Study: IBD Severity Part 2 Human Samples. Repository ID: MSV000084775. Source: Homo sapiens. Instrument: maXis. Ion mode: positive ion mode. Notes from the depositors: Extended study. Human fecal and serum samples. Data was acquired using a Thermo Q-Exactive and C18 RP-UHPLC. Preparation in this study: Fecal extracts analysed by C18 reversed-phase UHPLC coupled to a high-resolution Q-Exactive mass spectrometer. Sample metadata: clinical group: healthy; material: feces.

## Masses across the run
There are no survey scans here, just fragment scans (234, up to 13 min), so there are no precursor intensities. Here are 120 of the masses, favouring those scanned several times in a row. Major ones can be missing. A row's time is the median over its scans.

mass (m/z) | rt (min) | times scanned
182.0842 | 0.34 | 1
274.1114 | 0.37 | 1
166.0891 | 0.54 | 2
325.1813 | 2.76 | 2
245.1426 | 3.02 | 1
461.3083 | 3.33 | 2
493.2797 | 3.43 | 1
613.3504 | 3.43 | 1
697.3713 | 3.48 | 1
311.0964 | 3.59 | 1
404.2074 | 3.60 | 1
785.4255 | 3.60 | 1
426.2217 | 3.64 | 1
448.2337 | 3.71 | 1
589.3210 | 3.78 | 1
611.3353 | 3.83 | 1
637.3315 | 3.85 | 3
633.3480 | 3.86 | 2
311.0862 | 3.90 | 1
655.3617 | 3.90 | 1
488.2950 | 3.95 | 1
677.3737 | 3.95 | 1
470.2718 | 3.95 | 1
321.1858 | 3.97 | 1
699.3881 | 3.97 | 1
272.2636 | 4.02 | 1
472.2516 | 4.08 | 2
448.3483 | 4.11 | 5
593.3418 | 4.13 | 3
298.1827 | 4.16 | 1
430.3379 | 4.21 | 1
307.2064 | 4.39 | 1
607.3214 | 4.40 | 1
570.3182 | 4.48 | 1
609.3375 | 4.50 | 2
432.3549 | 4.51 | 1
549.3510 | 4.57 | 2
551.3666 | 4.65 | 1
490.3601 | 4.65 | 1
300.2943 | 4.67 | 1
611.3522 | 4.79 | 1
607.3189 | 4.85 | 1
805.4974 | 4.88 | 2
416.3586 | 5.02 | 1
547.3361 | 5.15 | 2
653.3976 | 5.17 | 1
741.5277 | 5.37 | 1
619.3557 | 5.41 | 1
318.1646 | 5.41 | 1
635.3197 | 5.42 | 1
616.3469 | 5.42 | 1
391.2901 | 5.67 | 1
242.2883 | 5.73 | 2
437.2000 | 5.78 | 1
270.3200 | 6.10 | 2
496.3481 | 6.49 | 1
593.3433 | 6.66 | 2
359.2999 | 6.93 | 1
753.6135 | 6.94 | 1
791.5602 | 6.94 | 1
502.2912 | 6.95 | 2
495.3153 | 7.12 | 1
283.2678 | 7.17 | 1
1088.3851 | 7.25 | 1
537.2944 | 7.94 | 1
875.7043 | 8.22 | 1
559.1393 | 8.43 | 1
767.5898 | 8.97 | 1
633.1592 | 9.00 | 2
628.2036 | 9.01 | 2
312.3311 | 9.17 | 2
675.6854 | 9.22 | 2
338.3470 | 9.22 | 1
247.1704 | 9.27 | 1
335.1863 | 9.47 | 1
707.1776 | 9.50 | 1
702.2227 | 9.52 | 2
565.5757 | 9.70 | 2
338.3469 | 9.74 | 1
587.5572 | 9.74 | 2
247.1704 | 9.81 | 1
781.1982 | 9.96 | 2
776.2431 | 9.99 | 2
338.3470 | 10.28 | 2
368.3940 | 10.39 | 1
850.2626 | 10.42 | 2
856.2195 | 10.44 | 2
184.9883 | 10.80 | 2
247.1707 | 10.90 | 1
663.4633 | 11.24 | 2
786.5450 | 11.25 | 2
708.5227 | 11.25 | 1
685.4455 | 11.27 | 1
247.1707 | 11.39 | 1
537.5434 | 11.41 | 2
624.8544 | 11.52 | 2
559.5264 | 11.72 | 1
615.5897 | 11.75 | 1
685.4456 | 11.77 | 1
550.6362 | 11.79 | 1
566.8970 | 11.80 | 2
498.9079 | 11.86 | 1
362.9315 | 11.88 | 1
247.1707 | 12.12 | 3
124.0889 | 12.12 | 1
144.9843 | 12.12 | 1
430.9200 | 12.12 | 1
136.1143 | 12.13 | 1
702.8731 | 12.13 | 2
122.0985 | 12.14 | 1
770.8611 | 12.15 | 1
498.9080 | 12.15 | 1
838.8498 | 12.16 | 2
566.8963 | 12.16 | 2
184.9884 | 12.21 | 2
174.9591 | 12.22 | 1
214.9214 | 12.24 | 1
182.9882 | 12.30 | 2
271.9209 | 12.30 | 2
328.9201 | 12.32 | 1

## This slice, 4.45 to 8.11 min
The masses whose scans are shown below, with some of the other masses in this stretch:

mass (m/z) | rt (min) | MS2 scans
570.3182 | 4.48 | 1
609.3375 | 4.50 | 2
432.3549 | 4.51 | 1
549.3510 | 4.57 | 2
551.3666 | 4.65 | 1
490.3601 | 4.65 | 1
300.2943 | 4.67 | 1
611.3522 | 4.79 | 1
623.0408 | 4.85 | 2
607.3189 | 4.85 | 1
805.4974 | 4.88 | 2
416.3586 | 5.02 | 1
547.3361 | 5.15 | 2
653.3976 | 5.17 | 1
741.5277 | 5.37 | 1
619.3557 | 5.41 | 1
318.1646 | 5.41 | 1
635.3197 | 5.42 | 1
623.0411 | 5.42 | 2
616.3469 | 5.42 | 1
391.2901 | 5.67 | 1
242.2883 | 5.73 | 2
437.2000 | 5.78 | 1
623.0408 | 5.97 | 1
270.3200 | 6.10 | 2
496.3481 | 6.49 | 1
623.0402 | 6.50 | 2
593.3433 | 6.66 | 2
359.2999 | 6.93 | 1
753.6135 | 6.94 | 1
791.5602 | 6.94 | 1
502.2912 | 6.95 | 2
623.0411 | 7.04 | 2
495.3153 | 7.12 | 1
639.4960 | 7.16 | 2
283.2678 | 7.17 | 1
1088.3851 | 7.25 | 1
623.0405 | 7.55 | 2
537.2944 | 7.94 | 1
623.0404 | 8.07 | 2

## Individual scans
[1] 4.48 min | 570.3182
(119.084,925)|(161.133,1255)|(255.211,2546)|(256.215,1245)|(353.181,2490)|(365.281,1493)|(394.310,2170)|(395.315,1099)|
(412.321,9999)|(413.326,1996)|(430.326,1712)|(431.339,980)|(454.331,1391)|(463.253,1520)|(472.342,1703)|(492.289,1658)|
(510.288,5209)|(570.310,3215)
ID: Likely formula C29H47NO8S ([M+H]+, ion C29H48NO8S+). A better scan would help confirm this. Estimated probability 0.75.
Peaks: 570.310 C29H48NO8S+ (precursor); 510.288 C27H44NO6S+; 472.342 C29H46NO4+; 454.331 C26H48NO3S+; 395.315 C24H43O4+; 119.084 C9H11+

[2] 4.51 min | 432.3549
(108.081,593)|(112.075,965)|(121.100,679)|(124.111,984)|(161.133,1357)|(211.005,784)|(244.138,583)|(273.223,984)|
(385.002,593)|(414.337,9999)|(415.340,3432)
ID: [M+H]+ of C27H45NO3; a weak lead is CC1CNC2C(C)C3C(CC4C5CCC6CC(O)CCC6(C)C5CCC43C)OC2(O)C1 or something close to it. Estimated probability 0.51. Class: Steroids and steroid derivatives.
Candidates for C27H45NO3 [M+H]+, with the chance of each: CC1CNC2C(C)C3C(CC4C5CCC6CC(O)CCC6(C)C5CCC43C)OC2(O)C1: 35%; CC1CNC2(CC1O)OC1CC3C4CCC5CC(O)CCC5(C)C4CCC3(C)C1C2C: 6%; Peimine, CC1CCC2N(C1)CC1C3CC4C(CC(O)C5CC(O)CCC54C)C3CCC1C2(C)O: 3%; not listed: 56%
Peaks: 414.337 C27H44NO2+; 161.133 C12H17+; 124.111 C8H14N+; 121.100 C9H13+; 112.075 C6H10NO+; 108.081 C7H10N+

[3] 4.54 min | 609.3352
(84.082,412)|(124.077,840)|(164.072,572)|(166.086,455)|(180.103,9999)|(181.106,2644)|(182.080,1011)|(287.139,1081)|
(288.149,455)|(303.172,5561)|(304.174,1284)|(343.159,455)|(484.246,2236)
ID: Likely formula C33H44N4O7 ([M+H]+, ion C33H45N4O7+). Estimated probability 0.86.
Peaks: 343.159 C14H23N4O6+; 288.149 C19H18N3+; 182.080 C9H12NO3+; 180.103 C10H14NO2+; 166.086 C9H12NO2+; 164.072 C9H10NO2+; 124.077 C7H10NO+

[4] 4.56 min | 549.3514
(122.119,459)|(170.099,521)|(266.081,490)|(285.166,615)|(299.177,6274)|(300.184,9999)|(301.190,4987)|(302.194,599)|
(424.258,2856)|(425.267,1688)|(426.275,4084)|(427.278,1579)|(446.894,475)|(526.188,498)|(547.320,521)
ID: Likely formula C32H44N4O4 ([M+H]+, ion C32H45N4O4+). A better scan would help confirm this. Estimated probability 0.78.
Peaks: 425.267 C27H37O4+; 266.081 C16H12NO3+

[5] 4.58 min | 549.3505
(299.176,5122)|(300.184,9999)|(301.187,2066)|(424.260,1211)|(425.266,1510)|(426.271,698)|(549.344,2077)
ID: Likely formula C32H44N4O4 ([M+H]+, ion C32H45N4O4+). A better scan would help confirm this. Estimated probability 0.83.
Peaks: 549.344 C32H45N4O4+ (precursor); 425.266 C27H37O4+

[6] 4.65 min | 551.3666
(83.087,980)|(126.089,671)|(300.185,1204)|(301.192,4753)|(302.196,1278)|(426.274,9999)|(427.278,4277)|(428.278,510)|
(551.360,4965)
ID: Ion formula probably C32H47N4O4+. Estimated probability 0.50.

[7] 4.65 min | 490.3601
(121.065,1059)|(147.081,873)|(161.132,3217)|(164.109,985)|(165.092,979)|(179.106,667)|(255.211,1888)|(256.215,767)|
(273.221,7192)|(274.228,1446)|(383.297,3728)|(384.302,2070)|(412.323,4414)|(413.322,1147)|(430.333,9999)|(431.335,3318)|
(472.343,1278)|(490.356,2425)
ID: Ion formula probably C29H48NO5+. A better scan would help confirm this. Estimated probability 0.71.
Candidates for C29H47NO5 [M+H]+, with the chance of each: CC(=O)OC1CC(CO)CNC12OC1CC3C4CCC5CC(O)CCC5(C)C4CCC3(C)C1C2C (in silico): 10%; not listed: 90%
Peaks: 490.356 C29H48NO5+ (precursor); 472.343 C29H46NO4+; 430.333 C27H44NO3+; 413.322 C24H45O5+; 412.323 C27H42NO2+; 273.221 C19H29O+; 255.211 C19H27+; 179.106 C11H15O2+; 165.092 C10H13O2+; 161.132 C12H17+; 147.081 C10H11O+; 121.065 C8H9O+

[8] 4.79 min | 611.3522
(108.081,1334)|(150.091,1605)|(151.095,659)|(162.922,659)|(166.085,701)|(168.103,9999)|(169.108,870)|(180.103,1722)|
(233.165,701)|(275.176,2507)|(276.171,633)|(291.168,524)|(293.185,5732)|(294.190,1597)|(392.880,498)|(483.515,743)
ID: Likely formula C33H46N4O7 ([M+H]+, ion C33H47N4O7+). Estimated probability 0.84. Class: Tetrapyrroles and derivatives.
Peaks: 291.168 C16H23N2O3+; 233.165 C14H21N2O+; 168.103 C9H14NO2+; 166.085 C9H12NO2+; 150.091 C9H12NO+; 108.081 C7H10N+

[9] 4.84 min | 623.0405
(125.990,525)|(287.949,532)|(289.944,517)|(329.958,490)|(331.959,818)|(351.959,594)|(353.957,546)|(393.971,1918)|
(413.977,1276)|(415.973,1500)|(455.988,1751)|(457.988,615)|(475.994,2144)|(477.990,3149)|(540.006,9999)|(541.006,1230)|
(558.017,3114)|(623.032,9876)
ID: Reads as inorganic or metal-containing ion. A better scan would help confirm this. Estimated probability 0.77.

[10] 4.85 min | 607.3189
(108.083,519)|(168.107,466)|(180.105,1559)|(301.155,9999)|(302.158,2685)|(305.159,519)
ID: Ion formula probably C33H43N4O7+. A better scan would help confirm this. Estimated probability 0.59.

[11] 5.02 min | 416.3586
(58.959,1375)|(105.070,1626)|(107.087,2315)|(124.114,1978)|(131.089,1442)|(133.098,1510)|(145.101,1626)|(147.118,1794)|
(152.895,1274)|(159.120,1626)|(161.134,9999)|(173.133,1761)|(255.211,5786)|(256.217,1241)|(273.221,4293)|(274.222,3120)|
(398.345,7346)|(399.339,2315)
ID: Ion formula C27H46NO2+; adduct and structure open.

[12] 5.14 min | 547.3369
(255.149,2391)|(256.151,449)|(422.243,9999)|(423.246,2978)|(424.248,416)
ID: Likely formula C32H42N4O4 ([M+H]+, ion C32H43N4O4+). Estimated probability 0.80.
Peaks: 255.149 C16H19N2O+

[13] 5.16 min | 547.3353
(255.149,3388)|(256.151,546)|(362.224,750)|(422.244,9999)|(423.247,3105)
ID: Likely formula C32H42N4O4 ([M+H]+, ion C32H43N4O4+). Estimated probability 0.80.
Peaks: 362.224 C23H28N3O+; 255.149 C16H19N2O+

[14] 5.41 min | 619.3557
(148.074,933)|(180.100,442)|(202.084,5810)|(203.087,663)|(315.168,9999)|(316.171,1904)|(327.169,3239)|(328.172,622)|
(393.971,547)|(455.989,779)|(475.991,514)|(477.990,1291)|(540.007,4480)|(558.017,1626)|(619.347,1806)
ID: Likely Stercobilinogen, CCC1C(=O)NC(Cc2[nH]c(Cc3[nH]c(CC4NC(=O)C(C)C4CC)c(C)c3CCC(=O)O)c(CCC(=O)O)c2C)C1C (C33H48N4O6, [M+Na]+). Estimated probability 0.71.
Candidates for C33H48N4O6 [M+Na]+, with the chance of each: Stercobilinogen, CCC1C(=O)NC(Cc2[nH]c(Cc3[nH]c(CC4NC(=O)C(C)C4CC)c(C)c3CCC(=O)O)c(CCC(=O)O)c2C)C1C: 71%; not listed: 29%

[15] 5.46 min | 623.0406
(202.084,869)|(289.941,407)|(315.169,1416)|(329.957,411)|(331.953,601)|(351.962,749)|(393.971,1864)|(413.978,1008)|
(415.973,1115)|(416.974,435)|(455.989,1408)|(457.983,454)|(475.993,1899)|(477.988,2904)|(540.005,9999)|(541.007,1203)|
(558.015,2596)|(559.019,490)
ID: Reads as inorganic or metal-containing ion. A better scan would help confirm this. Estimated probability 0.76.

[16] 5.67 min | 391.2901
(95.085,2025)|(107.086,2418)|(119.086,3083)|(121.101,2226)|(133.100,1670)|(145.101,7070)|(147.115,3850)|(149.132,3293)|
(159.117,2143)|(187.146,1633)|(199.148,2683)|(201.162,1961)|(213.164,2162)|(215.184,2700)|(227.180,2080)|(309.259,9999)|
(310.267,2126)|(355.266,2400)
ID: Likely formula C24H38O4 ([M+H]+, ion C24H39O4+). A better scan would help confirm this. Estimated probability 0.83.
Peaks: 309.259 C23H33+; 227.180 C17H23+; 213.164 C16H21+; 201.162 C15H21+; 199.148 C15H19+; 187.146 C14H19+; 159.117 C12H15+; 149.132 C11H17+; 147.115 C11H15+; 145.101 C11H13+; 133.100 C10H13+; 121.101 C9H13+; 119.086 C9H11+; 107.086 C8H11+; 95.085 C7H11+

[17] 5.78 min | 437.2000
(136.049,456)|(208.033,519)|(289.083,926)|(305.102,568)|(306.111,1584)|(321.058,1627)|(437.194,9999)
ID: Ion formula probably C24H30NaO6+. A better scan would help confirm this. Estimated probability 0.70.
Candidates for C24H30O6 [M+Na]+, with the chance of each: Dimethyldibenzylidene sorbitol, Cc1ccc(C2OC3COC(c4ccc(C)c(C)c4)OC3C(C(O)CO)O2)cc1C: 10%; CCc1ccc(C2OC3COC(c4ccc(CC)cc4)OC3C(C(O)CO)O2)cc1: 4%; not listed: 86%
Peaks: 437.194 C24H30NaO6+ (precursor); 305.102 C16H17O6+; 289.083 C17H14NaO3+

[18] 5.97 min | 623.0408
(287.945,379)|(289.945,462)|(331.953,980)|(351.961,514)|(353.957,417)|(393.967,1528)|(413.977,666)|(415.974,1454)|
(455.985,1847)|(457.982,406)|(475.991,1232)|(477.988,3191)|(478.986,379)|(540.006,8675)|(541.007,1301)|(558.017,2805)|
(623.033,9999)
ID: Reads as inorganic or metal-containing ion. A better scan would help confirm this. Estimated probability 0.75.

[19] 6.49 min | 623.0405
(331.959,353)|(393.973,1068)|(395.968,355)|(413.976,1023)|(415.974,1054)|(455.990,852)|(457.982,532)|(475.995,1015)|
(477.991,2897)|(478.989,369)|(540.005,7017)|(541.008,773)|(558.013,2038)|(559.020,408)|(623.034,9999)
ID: Reads as inorganic or metal-containing ion. A better scan would help confirm this. Estimated probability 0.75.

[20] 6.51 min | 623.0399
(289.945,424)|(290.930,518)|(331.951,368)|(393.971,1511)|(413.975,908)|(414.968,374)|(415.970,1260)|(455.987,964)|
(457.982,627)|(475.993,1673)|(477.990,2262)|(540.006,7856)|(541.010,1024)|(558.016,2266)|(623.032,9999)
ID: Reads as inorganic or metal-containing ion. A better scan would help confirm this. Estimated probability 0.73.

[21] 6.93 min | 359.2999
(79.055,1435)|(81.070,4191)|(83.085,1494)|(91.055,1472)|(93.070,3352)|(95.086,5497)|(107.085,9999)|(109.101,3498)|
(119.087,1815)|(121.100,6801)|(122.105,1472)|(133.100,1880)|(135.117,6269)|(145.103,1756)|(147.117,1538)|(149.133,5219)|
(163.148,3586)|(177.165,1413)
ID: Tentatively Lithocholic acid, CC(CCC(=O)O)C1CCC2C3CCC4CC(O)CCC4(C)C3CCC12C (C24H40O3, [M+H-H2O]+). Estimated probability 0.59.
Candidates for C24H40O3 [M+H-H2O]+, with the chance of each: Lithocholic acid, CC(CCC(=O)O)C1CCC2C3CCC4CC(O)CCC4(C)C3CCC12C: 59%; CC(CCC(=O)O)C1CCC2C3CCC4CCCC(O)C4(C)C3CCC12C: 4%; 7alpha-Hydroxy-5beta-cholan-24-oic Acid, CC(CCC(=O)O)C1CCC2C3C(O)CC4CCCCC4(C)C3CCC12C: 3%; not listed: 34%
Peaks: 177.165 C13H21+; 163.148 C12H19+; 149.133 C11H17+; 147.117 C11H15+; 135.117 C10H15+; 133.100 C10H13+; 121.100 C9H13+; 119.087 C9H11+; 109.101 C8H13+; 107.085 C8H11+; 95.086 C7H11+; 93.070 C7H9+; 91.055 C7H7+; 83.085 C6H11+; 81.070 C6H9+; 79.055 C6H7+

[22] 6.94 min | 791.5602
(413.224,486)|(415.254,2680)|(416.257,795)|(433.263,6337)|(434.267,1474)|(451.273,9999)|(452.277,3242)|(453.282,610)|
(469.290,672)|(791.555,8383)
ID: Ion formula C48H80KO6+; adduct and structure open. Another ion of the same compound would help confirm this.

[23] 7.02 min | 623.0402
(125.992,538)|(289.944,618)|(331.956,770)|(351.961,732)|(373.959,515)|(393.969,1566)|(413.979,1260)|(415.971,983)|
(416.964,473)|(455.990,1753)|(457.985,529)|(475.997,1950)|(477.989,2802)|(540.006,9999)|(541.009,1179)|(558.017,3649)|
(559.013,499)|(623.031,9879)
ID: Reads as inorganic or metal-containing ion. A better scan would help confirm this. Estimated probability 0.77.

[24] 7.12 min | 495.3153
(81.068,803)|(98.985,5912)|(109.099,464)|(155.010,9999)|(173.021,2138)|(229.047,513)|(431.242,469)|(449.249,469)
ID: Likely formula C24H47O8P ([M+H]+, ion C24H48O8P+). Estimated probability 0.98. Class: Glycerophospholipids.
Peaks: 109.099 C8H13+; 98.985 H4O4P+; 81.068 C6H9+

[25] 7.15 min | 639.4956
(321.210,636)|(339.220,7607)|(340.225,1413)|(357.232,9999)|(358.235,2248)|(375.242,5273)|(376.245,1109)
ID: Ion formula probably C36H67N2O7+. This spectrum alone may not be enough to confirm it. Much of the strong signal is not assigned to this ion.

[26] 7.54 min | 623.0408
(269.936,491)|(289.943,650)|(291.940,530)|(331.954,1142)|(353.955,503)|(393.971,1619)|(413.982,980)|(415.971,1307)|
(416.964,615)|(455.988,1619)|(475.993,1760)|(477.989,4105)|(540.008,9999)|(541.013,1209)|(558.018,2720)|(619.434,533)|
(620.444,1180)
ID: Reads as inorganic or metal-containing ion. A better scan would help confirm this. Estimated probability 0.75.

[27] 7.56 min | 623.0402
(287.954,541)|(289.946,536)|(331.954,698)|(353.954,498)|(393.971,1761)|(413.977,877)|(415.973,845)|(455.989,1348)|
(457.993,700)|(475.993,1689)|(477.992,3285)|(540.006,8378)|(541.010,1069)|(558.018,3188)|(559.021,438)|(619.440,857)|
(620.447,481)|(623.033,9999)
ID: Reads as inorganic or metal-containing ion. A better scan would help confirm this. Estimated probability 0.76.

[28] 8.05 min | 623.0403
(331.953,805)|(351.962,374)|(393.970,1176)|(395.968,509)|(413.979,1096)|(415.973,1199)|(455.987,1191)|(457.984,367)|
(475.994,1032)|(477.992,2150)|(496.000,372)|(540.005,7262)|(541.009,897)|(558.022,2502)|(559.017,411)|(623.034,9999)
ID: Reads as inorganic or metal-containing ion. A better scan would help confirm this. Estimated probability 0.78.

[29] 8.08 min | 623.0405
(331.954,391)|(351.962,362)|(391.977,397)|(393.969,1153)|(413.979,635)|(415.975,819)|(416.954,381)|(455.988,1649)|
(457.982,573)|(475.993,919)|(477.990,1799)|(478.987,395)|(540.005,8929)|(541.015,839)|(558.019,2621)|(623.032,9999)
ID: Reads as inorganic or metal-containing ion. A better scan would help confirm this. Estimated probability 0.76.

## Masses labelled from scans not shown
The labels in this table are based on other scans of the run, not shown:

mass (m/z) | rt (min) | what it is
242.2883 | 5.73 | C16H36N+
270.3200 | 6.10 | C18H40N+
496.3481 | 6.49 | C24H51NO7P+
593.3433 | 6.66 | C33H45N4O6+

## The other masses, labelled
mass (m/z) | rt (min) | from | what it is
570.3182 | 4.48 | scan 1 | probably C29H47NO8S [M+H]+
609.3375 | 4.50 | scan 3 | probably C33H44N4O7 [M+H]+
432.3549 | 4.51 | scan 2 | tentatively CC1CNC2C(C)C3C(CC4C5CCC6CC(O)CCC6(C)C5CCC43C)OC2(O)C1 or an isomer, C27H45NO3 [M+H]+
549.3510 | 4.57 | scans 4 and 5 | probably C32H44N4O4 [M+H]+
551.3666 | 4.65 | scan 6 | tentatively C32H47N4O4+
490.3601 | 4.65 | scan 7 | tentatively C29H48NO5+
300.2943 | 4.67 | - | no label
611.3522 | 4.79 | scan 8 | probably C33H46N4O7 [M+H]+
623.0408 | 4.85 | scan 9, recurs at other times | probably an inorganic or metal-containing ion (perhaps background, or a peak's tail)
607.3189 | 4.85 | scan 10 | tentatively C33H43N4O7+
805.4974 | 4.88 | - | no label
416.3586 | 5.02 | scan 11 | probably C27H46NO2+
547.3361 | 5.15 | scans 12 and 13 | probably C32H42N4O4 [M+H]+
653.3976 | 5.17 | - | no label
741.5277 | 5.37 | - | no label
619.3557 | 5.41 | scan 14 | likely Stercobilinogen, C33H48N4O6 [M+Na]+
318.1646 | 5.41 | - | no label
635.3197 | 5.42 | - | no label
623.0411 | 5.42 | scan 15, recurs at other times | probably an inorganic or metal-containing ion (perhaps background, or a peak's tail)
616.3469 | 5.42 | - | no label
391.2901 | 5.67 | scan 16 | probably C24H38O4 [M+H]+
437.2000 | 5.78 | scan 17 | tentatively C24H30NaO6+
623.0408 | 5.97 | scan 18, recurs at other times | probably an inorganic or metal-containing ion (perhaps background, or a peak's tail)
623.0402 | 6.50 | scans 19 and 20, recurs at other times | probably an inorganic or metal-containing ion (perhaps background, or a peak's tail)
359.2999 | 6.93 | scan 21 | tentatively Lithocholic acid, C24H40O3 [M+H-H2O]+
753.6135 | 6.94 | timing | probably [2M+H]+ of the molecule that gives 359.2999 (tentatively Lithocholic acid)
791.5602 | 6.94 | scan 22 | probably C48H80KO6+
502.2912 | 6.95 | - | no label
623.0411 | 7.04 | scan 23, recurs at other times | probably an inorganic or metal-containing ion (perhaps background, or a peak's tail)
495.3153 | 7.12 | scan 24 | probably C24H47O8P [M+H]+
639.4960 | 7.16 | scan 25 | tentatively C36H67N2O7+ (the spectrum may be mixed)
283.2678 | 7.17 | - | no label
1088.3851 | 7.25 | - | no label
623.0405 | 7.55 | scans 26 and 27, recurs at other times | probably an inorganic or metal-containing ion (perhaps background, or a peak's tail)
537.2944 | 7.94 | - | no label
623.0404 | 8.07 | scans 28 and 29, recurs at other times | probably an inorganic or metal-containing ion (perhaps background, or a peak's tail)

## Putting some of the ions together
- At 6.93 min, 2 masses probably come from one molecule, tentatively Lithocholic acid (C24H40O3): 359.2999 [M+H-H2O]+ and 753.6135 [2M+H]+.